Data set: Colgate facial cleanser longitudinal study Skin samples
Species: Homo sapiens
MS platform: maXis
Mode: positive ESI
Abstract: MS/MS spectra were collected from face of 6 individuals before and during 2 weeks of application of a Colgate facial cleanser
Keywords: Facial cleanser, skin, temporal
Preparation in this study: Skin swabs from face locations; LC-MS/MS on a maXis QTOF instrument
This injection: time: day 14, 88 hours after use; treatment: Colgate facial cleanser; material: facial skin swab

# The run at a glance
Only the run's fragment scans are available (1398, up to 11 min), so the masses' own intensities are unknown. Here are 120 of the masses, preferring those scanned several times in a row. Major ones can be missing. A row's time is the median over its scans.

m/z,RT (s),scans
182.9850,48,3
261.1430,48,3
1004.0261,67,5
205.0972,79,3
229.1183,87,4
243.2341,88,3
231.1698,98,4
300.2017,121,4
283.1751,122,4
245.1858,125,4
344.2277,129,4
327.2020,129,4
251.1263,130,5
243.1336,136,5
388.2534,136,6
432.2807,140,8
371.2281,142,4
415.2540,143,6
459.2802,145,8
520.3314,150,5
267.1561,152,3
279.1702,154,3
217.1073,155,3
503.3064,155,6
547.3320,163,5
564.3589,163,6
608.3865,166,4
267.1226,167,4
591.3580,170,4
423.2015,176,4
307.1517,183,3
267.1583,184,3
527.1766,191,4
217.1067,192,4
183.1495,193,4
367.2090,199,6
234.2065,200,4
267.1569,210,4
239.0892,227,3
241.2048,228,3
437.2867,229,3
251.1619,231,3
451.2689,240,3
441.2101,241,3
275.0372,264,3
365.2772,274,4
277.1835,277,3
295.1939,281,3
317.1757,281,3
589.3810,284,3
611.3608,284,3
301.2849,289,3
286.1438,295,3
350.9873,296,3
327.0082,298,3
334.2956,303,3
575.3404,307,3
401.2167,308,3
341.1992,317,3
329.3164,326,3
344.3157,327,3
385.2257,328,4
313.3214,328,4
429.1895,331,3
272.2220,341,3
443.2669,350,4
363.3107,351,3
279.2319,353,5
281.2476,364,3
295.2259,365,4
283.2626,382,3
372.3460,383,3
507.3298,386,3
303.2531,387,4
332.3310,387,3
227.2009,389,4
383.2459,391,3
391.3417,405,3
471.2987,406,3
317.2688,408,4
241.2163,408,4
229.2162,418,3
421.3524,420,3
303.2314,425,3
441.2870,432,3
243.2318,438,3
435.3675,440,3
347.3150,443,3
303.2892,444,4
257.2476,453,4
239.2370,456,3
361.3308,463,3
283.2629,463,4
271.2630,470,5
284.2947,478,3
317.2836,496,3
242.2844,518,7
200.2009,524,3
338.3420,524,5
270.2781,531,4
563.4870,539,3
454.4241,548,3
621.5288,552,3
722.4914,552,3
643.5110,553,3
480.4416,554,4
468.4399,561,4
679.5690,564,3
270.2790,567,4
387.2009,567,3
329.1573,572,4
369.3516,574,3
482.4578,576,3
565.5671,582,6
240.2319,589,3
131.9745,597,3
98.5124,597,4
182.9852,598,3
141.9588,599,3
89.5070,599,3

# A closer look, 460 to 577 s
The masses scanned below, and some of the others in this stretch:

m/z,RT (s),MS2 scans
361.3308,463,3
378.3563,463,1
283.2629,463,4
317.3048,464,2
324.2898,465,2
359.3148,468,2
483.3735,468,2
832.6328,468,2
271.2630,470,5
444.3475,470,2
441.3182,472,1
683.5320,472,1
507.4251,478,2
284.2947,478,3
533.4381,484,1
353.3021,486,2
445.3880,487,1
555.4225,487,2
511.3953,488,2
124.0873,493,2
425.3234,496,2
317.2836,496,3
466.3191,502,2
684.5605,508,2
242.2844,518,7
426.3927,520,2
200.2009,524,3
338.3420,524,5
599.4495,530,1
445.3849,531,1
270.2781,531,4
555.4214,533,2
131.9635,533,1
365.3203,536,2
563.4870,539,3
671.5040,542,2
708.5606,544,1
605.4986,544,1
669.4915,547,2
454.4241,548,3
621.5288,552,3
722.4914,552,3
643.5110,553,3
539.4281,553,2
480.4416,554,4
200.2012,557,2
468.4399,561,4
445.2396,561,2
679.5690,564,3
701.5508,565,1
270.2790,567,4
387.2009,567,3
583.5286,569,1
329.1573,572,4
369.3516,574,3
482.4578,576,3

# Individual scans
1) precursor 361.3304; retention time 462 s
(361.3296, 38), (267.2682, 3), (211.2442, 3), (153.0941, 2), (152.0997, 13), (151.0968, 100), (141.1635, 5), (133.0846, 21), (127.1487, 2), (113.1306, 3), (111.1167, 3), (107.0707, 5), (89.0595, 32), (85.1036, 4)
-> The ion is C21H45O4+. (p = 1.00) Likely class: Organooxygen compounds. May be an in-source fragment.

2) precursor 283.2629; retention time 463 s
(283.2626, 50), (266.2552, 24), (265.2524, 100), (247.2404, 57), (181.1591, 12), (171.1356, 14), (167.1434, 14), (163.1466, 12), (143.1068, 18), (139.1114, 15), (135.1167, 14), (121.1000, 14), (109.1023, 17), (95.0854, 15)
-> The ion is C18H35O2+. (p = 1.00)

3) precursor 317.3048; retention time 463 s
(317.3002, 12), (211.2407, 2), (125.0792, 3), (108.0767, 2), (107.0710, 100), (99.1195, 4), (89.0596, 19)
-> C19H41O3+; most likely C19H40O3 as [M+H]+. No structure assigned. (p = 0.98).
Candidates for C19H40O3 [M+H]+, with the chance of each:
- 50% 2-(2-pentadecoxyethoxy)ethanol, CCCCCCCCCCCCCCCOCCOCCO
- 4% 2-[2-(3,7,11-trimethyldodecoxy)ethoxy]ethanol, CC(C)CCCC(C)CCCC(C)CCOCCOCCO
- 46% not listed

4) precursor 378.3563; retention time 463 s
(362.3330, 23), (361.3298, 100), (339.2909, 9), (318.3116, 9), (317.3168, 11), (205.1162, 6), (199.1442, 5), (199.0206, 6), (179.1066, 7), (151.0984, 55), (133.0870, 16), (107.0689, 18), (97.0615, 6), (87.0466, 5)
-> Tentatively 2-[2-(2-pentadecoxyethoxy)ethoxy]ethanol, CCCCCCCCCCCCCCCOCCOCCOCCO or a related isomer (C21H44O4, [M+NH4]+). A better scan would help confirm this. (p = 0.56)

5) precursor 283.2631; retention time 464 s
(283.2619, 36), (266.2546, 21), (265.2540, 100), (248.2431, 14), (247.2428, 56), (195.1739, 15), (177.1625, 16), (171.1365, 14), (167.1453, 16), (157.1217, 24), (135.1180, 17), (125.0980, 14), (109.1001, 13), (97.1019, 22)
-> The ion is C18H35O2+. (p = 1.00)

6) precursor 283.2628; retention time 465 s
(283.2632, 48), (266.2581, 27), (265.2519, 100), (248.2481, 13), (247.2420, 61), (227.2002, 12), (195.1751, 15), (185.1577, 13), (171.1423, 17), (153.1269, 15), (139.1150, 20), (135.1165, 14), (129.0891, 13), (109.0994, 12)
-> The ion is C18H35O2+. (p = 1.00)

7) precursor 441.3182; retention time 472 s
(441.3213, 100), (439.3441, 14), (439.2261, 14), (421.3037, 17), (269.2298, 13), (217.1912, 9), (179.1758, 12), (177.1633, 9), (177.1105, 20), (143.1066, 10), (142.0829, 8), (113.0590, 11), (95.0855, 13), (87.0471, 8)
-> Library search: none. No formula scored well. By mass alone: 95.0855 C7H11+.

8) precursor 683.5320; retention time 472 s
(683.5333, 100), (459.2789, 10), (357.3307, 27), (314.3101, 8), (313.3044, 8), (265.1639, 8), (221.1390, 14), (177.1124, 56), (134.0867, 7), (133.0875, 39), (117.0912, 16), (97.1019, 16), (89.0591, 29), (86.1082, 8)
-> Tentatively CCCCCCCCCCCCCCCCOCCOCCOCCOCCOCCOCCOCCOCCOCCOCCO or a related isomer (C36H74O11, [M+H]+). (p = 0.68)

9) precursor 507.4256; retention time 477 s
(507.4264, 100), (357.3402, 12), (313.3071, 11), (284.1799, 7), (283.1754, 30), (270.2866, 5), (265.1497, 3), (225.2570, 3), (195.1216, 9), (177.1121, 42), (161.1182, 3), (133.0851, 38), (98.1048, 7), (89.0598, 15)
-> C28H59O7+; most likely C28H58O7 as [M+H]+. No structure assigned. (p = 0.90). Likely class: Organooxygen compounds.
Candidates for C28H58O7 [M+H]+, with the chance of each:
- 38% CCCCCCCCCCCCCCCCOCCOCCOCCOCCOCCOCCO
- 62% not listed

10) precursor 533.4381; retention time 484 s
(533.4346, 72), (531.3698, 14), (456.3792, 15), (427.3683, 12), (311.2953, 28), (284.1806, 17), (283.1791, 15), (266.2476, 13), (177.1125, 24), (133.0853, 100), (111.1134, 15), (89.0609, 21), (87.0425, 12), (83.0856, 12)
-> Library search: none. No formula scored well. By mass alone: 89.0609 C4H9O2+, 83.0856 C6H11+. Commonly read as 89.0609 (polyethylene glycol unit), though other structures fit.

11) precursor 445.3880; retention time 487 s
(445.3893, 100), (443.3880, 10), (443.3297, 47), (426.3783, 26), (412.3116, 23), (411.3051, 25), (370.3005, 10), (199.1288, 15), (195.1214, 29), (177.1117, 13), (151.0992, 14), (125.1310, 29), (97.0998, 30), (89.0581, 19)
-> Tentative composition C26H53O5+.

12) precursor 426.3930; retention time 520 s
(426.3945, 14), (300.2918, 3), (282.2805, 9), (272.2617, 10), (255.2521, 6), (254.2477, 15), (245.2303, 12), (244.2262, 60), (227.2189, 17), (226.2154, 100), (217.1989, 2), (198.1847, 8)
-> C26H52NO3+; most likely C26H51NO3 as [M+H]+. No structure assigned. (p = 0.96). Likely class: Fatty Acyls.
Candidates for C26H51NO3 [M+H]+, with the chance of each:
- 14% 2-(dodecanoylamino)ethyl dodecanoate, CCCCCCCCCCCC(=O)NCCOC(=O)CCCCCCCCCCC
- 8% CCCCCCCCCCCC(=O)N(CCO)C(=O)CCCCCCCCCCC (in silico)
- 78% not listed

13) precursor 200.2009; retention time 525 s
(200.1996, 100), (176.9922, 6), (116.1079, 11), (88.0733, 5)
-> C12H26NO+; most likely C12H25NO as [M+H]+. No structure assigned. (p = 0.98).
Candidates for C12H25NO [M+H]+, with the chance of each:
- 37% Dodecanamide, CCCCCCCCCCCC(N)=O
- 15% N-(4-methylpentyl)hexanamide, CCCCCC(=O)NCCCC(C)C
- 4% N-hexylhexanamide, CCCCCCNC(=O)CCCCC
- 44% not listed

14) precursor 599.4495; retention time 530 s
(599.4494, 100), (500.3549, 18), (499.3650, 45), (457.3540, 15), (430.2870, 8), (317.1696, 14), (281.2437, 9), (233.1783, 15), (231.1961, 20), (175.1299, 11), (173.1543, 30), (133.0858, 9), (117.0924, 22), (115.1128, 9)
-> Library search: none. No formula scored well. By mass alone: 117.0924 C6H13O2+, 115.1128 C7H15O+.

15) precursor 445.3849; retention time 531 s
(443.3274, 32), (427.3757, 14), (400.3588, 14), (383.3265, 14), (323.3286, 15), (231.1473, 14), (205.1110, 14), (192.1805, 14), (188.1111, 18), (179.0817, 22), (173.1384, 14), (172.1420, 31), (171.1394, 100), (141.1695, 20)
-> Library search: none. No formula scored well. Neutral losses: H2O to 427.3757. By mass alone: 173.1384 C7H17N4O+, 171.1394 C10H19O2+.

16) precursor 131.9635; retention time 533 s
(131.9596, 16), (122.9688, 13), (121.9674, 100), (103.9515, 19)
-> Likely inorganic or metal-containing ion. (p = 0.80)

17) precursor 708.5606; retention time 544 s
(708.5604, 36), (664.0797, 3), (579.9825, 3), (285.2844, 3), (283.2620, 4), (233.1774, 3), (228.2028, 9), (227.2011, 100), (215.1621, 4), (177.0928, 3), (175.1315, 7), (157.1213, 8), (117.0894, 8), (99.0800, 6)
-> Tentative composition C38H78NO10+. (p = 0.58)

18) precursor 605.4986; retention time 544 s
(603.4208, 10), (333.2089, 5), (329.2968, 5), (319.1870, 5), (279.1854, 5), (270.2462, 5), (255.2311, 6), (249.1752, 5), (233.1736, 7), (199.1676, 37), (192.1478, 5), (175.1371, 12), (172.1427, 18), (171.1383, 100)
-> Tentative composition C34H69O8+. (p = 0.59)

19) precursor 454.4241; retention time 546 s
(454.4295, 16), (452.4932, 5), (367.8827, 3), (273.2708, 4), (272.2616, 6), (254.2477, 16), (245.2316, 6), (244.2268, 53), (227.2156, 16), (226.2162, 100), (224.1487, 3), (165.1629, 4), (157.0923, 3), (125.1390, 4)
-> C28H56NO3+; most likely C28H55NO3 as [M+H]+. No structure assigned. (p = 0.96). Likely class: Fatty Acyls.
Candidates for C28H55NO3 [M+H]+, with the chance of each:
- 16% CCCCCCCCCCCCCC(=O)OCCNC(=O)CCCCCCCCCCC (in silico)
- 4% N-dodecanoyl-N-(2-hydroxyethyl)tetradecanamide, CCCCCCCCCCCCCC(=O)N(CCO)C(=O)CCCCCCCCCCC
- 80% not listed

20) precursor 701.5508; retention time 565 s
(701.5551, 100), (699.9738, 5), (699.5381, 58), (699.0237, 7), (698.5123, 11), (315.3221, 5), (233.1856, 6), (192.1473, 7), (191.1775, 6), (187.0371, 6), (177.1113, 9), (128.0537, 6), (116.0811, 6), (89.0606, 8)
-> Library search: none. No formula scored well. By mass alone: 116.0811 C4H10N3O+, 89.0606 C4H9O2+.

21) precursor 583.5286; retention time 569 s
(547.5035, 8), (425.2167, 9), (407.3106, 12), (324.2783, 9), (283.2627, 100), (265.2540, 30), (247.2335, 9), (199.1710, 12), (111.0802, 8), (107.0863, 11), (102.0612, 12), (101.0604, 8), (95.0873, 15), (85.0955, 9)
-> Tentative composition C36H71O5+. (p = 0.87)

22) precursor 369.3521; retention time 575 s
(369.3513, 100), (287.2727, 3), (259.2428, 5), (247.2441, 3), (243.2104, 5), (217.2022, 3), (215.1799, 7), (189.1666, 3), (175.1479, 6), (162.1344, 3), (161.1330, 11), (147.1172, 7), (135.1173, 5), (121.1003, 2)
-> The ion is C27H45+. (p = 1.00) Likely class: Steroids and steroid derivatives.

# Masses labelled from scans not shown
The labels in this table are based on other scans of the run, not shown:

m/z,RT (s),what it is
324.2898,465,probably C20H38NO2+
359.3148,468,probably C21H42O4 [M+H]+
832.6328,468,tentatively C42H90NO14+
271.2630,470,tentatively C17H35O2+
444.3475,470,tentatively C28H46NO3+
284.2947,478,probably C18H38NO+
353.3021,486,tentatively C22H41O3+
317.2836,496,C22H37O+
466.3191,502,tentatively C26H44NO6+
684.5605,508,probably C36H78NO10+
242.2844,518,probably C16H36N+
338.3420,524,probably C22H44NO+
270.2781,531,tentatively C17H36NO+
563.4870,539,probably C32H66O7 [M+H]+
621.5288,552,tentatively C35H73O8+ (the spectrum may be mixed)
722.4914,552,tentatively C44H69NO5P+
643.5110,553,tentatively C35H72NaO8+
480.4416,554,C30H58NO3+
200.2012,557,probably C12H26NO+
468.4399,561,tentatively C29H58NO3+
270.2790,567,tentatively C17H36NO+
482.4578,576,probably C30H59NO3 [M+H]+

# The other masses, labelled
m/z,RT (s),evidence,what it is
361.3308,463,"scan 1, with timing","probably [M+H]+ of the molecule that gives 378.3563 (tentatively 2-[2-(2-pentadecoxyethoxy)ethoxy]ethanol or an isomer), usually a lab contaminant"
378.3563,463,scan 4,"tentatively 2-[2-(2-pentadecoxyethoxy)ethoxy]ethanol or an isomer, C21H44O4 [M+NH4]+, usually a lab contaminant"
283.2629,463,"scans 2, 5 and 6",C18H35O2+
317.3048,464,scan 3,"probably C19H40O3 [M+H]+, in a PEG-type series, so probably a contaminant"
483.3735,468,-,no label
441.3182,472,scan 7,no label
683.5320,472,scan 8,"tentatively CCCCCCCCCCCCCCCCOCCOCCOCCOCCOCCOCCOCCOCCOCCOCCO or an isomer, C36H74O11 [M+H]+, usually a lab contaminant"
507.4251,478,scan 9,"probably C28H58O7 [M+H]+, in a PEG-type series, so probably a contaminant"
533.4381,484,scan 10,no label
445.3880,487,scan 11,tentatively C26H53O5+
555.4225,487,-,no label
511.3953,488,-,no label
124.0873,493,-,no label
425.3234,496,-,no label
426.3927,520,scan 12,probably C26H51NO3 [M+H]+
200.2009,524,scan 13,probably C12H25NO [M+H]+
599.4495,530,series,"probably an ethoxylated polymer, one of a series with steps of C2H4O"
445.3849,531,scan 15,no label
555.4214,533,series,"probably an ethoxylated polymer, one of a series with steps of C2H4O"
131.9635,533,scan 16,probably an inorganic or metal-containing ion
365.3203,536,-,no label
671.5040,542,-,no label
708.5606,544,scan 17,tentatively C38H78NO10+
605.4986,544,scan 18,tentatively C34H69O8+
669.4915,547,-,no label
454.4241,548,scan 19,probably C28H55NO3 [M+H]+
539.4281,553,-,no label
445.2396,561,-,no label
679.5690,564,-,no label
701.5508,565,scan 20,no label
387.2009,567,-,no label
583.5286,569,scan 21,tentatively C36H71O5+
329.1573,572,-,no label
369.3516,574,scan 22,C27H45+

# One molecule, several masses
- At 463 s, 2 masses probably come from one molecule, tentatively 2-[2-(2-pentadecoxyethoxy)ethoxy]ethanol or an isomer (C21H44O4), usually a lab contaminant: 378.3563 [M+NH4]+ and 361.3308 [M+H]+.